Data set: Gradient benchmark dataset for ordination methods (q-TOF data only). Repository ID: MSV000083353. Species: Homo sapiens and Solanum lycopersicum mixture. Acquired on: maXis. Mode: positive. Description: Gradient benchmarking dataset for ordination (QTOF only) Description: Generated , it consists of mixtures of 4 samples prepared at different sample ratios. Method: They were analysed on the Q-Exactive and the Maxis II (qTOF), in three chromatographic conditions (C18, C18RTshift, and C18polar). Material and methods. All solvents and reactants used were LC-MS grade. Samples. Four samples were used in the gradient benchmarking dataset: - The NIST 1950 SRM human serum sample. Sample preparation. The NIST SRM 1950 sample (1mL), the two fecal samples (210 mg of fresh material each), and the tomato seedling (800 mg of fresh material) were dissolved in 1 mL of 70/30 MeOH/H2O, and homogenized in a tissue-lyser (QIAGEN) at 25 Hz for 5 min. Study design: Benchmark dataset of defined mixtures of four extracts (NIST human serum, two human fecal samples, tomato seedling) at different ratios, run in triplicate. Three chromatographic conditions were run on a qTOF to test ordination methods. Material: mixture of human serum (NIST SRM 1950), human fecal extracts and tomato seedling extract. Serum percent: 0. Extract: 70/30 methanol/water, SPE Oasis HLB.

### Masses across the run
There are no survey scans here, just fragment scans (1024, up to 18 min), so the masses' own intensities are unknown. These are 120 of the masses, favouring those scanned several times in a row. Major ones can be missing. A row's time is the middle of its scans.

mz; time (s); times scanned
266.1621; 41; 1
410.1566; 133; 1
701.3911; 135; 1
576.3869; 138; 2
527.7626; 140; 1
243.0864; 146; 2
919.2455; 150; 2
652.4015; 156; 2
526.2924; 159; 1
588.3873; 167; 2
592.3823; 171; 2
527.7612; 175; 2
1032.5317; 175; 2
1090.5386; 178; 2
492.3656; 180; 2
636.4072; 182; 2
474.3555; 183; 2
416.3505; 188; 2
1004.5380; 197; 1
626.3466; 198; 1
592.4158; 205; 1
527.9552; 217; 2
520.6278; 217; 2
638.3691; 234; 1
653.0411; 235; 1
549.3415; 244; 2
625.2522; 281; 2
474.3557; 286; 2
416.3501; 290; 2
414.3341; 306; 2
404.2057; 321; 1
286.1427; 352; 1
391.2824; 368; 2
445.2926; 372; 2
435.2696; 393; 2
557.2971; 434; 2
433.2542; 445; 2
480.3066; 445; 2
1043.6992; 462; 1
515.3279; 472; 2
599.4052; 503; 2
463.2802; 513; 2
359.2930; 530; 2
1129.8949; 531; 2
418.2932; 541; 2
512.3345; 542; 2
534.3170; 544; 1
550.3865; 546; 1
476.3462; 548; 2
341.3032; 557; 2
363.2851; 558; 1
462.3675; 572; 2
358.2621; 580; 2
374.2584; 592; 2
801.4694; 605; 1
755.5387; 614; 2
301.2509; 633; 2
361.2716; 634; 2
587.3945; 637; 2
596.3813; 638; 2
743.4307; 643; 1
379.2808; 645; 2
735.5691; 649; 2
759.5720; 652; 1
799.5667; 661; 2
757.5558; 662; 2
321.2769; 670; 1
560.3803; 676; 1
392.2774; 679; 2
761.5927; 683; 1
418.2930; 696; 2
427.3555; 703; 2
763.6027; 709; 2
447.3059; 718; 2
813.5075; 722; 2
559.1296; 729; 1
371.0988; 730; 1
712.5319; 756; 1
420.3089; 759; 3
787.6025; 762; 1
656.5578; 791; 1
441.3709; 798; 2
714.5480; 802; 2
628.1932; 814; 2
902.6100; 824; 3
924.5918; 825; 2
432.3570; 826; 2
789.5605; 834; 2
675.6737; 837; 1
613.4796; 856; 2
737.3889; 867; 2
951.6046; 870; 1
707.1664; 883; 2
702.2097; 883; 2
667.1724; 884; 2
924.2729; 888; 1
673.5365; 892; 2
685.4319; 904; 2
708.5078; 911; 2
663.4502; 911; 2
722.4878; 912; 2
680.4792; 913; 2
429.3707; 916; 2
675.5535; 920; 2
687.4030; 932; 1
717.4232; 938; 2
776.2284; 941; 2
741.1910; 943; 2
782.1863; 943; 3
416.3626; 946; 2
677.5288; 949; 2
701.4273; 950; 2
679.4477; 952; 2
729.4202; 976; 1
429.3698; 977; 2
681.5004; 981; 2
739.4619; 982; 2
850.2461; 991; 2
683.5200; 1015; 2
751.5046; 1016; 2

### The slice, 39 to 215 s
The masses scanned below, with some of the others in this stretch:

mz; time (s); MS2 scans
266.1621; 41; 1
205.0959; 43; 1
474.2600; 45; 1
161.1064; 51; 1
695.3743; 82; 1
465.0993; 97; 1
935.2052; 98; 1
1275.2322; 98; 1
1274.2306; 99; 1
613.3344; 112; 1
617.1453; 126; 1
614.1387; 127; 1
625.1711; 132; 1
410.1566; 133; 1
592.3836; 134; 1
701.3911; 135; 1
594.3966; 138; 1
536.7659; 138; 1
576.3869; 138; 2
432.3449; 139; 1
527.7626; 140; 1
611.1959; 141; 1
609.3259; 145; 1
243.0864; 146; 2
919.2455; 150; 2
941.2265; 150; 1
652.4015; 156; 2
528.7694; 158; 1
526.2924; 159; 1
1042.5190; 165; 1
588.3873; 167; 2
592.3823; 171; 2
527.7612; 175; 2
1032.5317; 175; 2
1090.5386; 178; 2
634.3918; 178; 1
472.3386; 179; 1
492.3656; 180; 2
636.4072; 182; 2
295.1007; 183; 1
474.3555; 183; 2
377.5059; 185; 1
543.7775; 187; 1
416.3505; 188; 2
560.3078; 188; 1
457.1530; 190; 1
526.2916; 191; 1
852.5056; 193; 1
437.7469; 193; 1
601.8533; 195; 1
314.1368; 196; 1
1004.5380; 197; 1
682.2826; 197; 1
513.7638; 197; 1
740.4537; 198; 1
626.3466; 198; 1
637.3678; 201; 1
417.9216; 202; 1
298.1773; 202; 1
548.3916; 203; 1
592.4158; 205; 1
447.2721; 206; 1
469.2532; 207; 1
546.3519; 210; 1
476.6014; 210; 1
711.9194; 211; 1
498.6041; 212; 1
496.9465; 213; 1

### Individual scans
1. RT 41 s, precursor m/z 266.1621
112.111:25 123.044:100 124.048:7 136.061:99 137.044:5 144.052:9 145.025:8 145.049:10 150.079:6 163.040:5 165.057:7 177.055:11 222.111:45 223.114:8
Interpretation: Small ions: 112.111 C7H14N+.

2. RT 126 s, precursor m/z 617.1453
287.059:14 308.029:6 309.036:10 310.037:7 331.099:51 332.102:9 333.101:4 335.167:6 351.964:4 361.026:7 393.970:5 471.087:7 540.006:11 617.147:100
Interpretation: [M+Na]+ of C27H30O15; probably kaempferol-3-O-rutinoside, CC1OC(OCC2OC(Oc3c(-c4ccc(O)cc4)oc4cc(O)cc(O)c4c3=O)C(O)C(O)C2O)C(O)C(O)C1O or a near isomer. A better scan would help confirm this.
Possible structures for C27H30O15 [M+Na]+ (probability): kaempferol-3-O-rutinoside, CC1OC(OCC2OC(Oc3c(-c4ccc(O)cc4)oc4cc(O)cc(O)c4c3=O)C(O)C(O)C2O)C(O)C(O)C1O, p=0.35; CC1OC(OCC2OC(Oc3c(-c4ccc(O)c(O)c4)oc4cccc(O)c4c3=O)C(O)C(O)C2O)C(O)C(O)C1O, p=0.09; Datiscetin-3-O-rutinoside, CC1OC(OCC2OC(Oc3c(-c4ccccc4O)oc4cc(O)cc(O)c4c3=O)C(O)C(O)C2O)C(O)C(O)C1O, p=0.05; CC1OC(Oc2cc(O)c3c(=O)c(OC4OC(C(O)CO)C(O)C4O)c(-c4ccc(O)cc4)oc3c2)C(O)C(O)C1O, p=0.03; something else, p=0.48

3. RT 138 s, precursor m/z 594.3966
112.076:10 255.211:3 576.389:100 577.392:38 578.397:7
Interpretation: Mass differences fit H2O to 576.389. Assigned ions: 576.389 C33H54NO7+, 112.076 C6H10NO+. Ion formula probably C33H56NO8+. Likely class: Steroids and steroid derivatives.

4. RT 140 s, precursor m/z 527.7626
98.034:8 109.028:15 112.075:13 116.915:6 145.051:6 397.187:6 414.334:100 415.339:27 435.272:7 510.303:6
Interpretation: Small ions: 145.051 C7H5N4+, 109.028 C6H5O2+.

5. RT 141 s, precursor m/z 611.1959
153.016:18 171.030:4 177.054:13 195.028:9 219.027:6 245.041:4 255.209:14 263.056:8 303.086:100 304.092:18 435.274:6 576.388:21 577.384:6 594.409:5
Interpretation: Ion formula probably C28H35O15+. The call may need more than this one scan.
Possible structures for C28H34O15 [M+H]+ (probability): Hesperidin, COc1ccc(C2CC(=O)c3c(O)cc(OC4OC(COC5OC(C)C(O)C(O)C5O)C(O)C(O)C4O)cc3O2)cc1O, p=0.19; something else, p=0.81

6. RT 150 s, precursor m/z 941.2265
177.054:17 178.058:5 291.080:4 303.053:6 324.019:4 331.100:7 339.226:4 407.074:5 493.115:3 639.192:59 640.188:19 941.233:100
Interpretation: Fragments: 331.100 C12H20NaO9+, 177.054 C10H9O3+. C42H46NaO23+; most likely C42H46O23 as [M+Na]+. No structure assigned.
Possible structures for C42H46O23 [M+Na]+ (probability): COc1cc(C=CC(=O)OCC2(O)COC(OC3C(Oc4c(-c5ccc(O)c(O)c5)oc5cc(O)cc(O)c5c4=O)OC(COC4OC(C)C(O)C(O)C4O)C(O)C3O)C2O)ccc1O, p=0.07; CC1OC(OCC2OC(Oc3c(-c4ccc(O)c(O)c4)oc4cc(O)cc(O)c4c3=O)C(OC3OC(COC(=O)C=Cc4ccc(O)cc4)C(O)C(O)C3O)C(O)C2O)C(O)C(O)C1O, p=0.03; something else, p=0.90

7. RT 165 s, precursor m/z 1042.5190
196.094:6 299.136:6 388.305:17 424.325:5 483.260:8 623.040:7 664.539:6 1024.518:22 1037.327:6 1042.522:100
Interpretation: Ion formula probably C49H81NNaO21+. Likely class: Steroids and steroid derivatives. Another ion of the same compound would help confirm this.

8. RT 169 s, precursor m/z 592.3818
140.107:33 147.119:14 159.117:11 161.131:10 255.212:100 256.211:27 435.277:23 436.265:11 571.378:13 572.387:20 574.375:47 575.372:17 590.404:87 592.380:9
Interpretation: The ion is C33H54NO8+. A better scan would help confirm this.

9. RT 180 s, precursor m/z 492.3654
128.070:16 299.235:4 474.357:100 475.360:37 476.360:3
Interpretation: Assigned ions: 474.357 C29H48NO4+, 128.070 C6H10NO2+. C29H50NO5+; most likely C29H49NO5 as [M+H]+. No structure assigned. Likely class: Steroids and steroid derivatives.

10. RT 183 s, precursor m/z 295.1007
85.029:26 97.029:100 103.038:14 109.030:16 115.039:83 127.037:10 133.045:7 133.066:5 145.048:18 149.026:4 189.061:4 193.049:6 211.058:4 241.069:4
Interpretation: Mass differences fit C6H12O6 to 115.039. The ion is C11H19O9+. A better scan would help confirm this.
Possible structures for C11H20O10 [M+H-H2O]+ (probability): Vicianose, OC1COC(OCC2OC(O)C(O)C(O)C2O)C(O)C1O, p=0.13; O=CC(O)C(O)C(O)COC1OC(CO)C(O)C(O)C1O, p=0.03; something else, p=0.84

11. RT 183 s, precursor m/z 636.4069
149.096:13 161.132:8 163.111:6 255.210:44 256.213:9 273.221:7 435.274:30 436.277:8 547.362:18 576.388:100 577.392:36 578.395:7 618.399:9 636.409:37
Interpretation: Fragments: 618.399 C35H56NO8+, 576.388 C33H54NO7+, 547.362 C32H51O7+, 435.274 C25H39O6+, 255.210 C19H27+, 149.096 C10H13O+. C35H58NO9+; most likely C35H57NO9 as [M+H]+. No structure assigned. Likely class: Steroids and steroid derivatives.
Possible structures for C35H57NO9 [M+H]+ (probability): CC(=O)OC1CC(C)CNC12OC1CC3C4CCC5CC(OC6OC(CO)C(O)C(O)C6O)CCC5(C)C4CCC3(C)C1C2C (in silico), p=0.19; something else, p=0.81

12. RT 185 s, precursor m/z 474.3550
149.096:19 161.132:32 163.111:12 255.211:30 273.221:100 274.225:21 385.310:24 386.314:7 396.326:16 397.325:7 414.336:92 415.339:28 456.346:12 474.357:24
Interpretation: Fragment formulas: 414.336 C27H44NO2+, 273.221 C19H29O+, 161.132 C12H17+. The ion is C29H48NO4+. Likely class: Steroids and steroid derivatives.

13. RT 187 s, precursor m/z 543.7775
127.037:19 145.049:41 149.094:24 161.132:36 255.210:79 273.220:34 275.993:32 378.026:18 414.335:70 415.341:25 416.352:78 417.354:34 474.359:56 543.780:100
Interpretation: Small ions: 161.132 C12H17+.

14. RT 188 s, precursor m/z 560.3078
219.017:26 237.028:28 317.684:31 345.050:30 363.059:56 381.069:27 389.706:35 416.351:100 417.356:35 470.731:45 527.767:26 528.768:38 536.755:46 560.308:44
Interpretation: Unknown.

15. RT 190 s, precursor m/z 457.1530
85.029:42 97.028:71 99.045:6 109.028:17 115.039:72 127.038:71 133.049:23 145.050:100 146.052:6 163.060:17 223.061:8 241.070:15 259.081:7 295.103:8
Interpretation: The ion is C17H29O14+. Likely class: Organooxygen compounds.

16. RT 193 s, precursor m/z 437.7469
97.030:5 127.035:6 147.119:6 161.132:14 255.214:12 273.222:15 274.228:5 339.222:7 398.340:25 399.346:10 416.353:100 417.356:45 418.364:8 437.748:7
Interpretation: Small ions: 161.132 C12H17+.

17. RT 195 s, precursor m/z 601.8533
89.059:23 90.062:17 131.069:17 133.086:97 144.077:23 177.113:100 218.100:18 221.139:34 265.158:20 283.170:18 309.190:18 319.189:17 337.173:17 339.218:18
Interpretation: Small ions: 144.077 C5H10N3O2+, 133.086 C6H13O3+, 89.059 C4H9O2+. Possible markers: 133.086 (polyethylene glycol unit), 89.059 (polyethylene glycol unit).

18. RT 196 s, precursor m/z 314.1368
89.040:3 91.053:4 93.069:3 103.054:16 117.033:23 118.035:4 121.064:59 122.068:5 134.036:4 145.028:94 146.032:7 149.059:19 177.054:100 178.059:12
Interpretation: Marker ions: 177.054 feruloyl acylium. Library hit: feruloyltyramine; C18H19NO4; [M+H]+; COc1cc(C=CC(=O)NCCc2ccc(O)cc2)ccc1O. (Benzenoids > Phenols)

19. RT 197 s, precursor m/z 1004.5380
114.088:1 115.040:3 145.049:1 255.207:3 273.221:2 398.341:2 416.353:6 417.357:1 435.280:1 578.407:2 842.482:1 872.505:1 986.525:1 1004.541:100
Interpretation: Assigned ions: 416.353 C27H46NO2+, 273.221 C19H29O+, 115.040 C5H7O3+. C49H82NO20+; most likely C49H81NO20 as [M+H]+. No structure assigned. Likely class: Steroids and steroid derivatives.

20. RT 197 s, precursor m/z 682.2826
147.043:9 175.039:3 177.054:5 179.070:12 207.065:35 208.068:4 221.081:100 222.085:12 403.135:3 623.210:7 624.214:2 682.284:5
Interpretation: Ion formula probably C37H40N5O8+. Another ion of the same compound would help confirm this.

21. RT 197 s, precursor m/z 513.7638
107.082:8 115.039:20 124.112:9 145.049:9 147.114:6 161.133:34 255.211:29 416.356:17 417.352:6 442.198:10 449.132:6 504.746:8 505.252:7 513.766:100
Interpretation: Small ions: 161.133 C12H17+, 145.049 C6H9O4+, 124.112 C8H14N+, 115.039 C5H7O3+, 107.082 C3H11N2O2+.

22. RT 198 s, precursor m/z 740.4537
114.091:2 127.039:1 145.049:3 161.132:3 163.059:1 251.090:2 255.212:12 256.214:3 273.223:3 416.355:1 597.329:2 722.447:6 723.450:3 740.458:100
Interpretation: Mass differences fit H2O to 722.447. Fragment formulas: 722.447 C39H64NO11+, 251.090 C13H15O5+, 161.132 C12H17+, 145.049 C6H9O4+. C39H66NO12+; most likely C39H65NO12 as [M+H]+. No structure assigned.

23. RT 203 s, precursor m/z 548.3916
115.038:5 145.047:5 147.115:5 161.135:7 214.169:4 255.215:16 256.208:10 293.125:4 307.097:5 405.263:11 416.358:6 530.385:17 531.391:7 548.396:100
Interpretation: Mass differences fit H2O to 530.385. Peaks explained: 530.385 C32H52NO5+, 405.263 C24H37O5+, 115.038 C5H7O3+. Ion formula probably C32H54NO6+.

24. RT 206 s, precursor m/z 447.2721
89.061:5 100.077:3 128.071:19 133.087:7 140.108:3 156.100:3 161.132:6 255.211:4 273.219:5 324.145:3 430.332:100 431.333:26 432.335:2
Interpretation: Small ions: 161.132 C12H17+, 128.071 C6H10NO2+.

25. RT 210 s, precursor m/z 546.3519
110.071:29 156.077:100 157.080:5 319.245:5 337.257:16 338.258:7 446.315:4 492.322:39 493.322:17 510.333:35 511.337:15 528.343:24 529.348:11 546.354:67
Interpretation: Neutral losses: H4O2 (two waters) to 510.333. Characteristic ions: 110.071 histidine immonium. Level 2: His-CA | C30H47N3O6 | [M+H]+ | CC(CCC(=O)NC(Cc1c[nH]cn1)C(=O)O)C1CCC2C3C(O)CC4CC(O)CCC4(C)C3CC(O)C12C

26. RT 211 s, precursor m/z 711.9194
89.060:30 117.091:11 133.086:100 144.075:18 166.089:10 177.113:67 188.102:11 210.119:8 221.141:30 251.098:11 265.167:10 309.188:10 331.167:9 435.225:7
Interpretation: Small ions: 133.086 C6H13O3+, 117.091 C6H13O2+, 89.060 C4H9O2+. Possible markers: 133.086 (polyethylene glycol unit), 89.060 (polyethylene glycol unit).

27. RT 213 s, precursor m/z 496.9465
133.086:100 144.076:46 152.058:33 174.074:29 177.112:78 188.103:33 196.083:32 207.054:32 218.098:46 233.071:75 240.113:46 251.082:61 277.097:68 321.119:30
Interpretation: Small ions: 144.076 C5H10N3O2+, 133.086 C6H13O3+. Possible markers: 133.086 (polyethylene glycol unit).

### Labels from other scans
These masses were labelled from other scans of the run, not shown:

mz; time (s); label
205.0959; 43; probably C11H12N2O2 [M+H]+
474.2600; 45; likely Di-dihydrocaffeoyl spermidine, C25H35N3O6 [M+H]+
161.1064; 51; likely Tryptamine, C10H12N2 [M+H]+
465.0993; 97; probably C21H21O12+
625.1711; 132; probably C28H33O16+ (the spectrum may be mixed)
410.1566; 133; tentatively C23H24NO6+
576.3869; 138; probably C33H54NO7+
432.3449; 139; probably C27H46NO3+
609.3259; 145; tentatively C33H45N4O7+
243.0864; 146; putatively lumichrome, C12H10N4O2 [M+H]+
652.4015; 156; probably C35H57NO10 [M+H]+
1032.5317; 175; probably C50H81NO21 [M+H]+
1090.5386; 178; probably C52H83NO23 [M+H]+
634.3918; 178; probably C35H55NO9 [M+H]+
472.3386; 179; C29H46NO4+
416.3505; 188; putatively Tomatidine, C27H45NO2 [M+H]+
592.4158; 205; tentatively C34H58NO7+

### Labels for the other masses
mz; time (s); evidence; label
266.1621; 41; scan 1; no label
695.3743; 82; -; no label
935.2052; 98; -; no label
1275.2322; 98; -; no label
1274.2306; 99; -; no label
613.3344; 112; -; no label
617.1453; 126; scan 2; likely kaempferol-3-O-rutinoside or an isomer, C27H30O15 [M+Na]+
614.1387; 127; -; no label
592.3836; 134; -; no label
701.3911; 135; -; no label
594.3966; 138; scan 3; tentatively C33H56NO8+
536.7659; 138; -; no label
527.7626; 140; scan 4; no label
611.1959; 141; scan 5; tentatively C28H35O15+
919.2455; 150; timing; probably [M+H]+ of the molecule that gives 941.2265 (C42H46O23)
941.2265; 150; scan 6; probably C42H46O23 [M+Na]+
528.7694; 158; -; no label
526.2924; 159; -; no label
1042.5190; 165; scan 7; tentatively C49H81NNaO21+
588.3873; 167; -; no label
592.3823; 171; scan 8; probably C33H54NO8+
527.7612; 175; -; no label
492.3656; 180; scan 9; probably C29H49NO5 [M+H]+
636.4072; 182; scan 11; probably C35H57NO9 [M+H]+
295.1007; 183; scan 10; probably C11H19O9+
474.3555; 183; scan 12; C29H48NO4+
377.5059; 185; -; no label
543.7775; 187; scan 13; no label
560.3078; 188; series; probably a PEG-type polymer or detergent, one of a series with steps of C2H4O
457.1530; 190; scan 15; C17H29O14+
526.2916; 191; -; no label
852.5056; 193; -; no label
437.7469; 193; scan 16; no label
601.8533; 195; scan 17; no label
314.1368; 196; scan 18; putatively feruloyltyramine, C18H19NO4 [M+H]+
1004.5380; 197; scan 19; probably C49H81NO20 [M+H]+
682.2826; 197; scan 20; tentatively C37H40N5O8+
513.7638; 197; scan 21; no label
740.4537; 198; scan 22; probably C39H65NO12 [M+H]+
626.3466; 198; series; probably a PEG-type polymer or detergent, one of a series with steps of C2H4O
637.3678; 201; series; probably a PEG-type polymer or detergent, one of a series with steps of C2H4O
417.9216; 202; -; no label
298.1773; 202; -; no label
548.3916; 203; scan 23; tentatively C32H54NO6+
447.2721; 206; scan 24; no label
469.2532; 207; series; probably a PEG-type polymer or detergent, one of a series with steps of C2H4O
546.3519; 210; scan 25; putatively His-CA, C30H47N3O6 [M+H]+
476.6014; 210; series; probably a PEG-type polymer or detergent, one of a series with steps of C2H4O
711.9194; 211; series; probably a PEG-type polymer or detergent, one of a series with steps of C2H4O
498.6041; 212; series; probably a PEG-type polymer or detergent, one of a series with steps of C2H4O
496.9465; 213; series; probably a PEG-type polymer or detergent, one of a series with steps of C2H4O

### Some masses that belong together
- At 150 s, 2 masses probably come from one molecule, C42H46O23: 941.2265 [M+Na]+ and 919.2455 [M+H]+.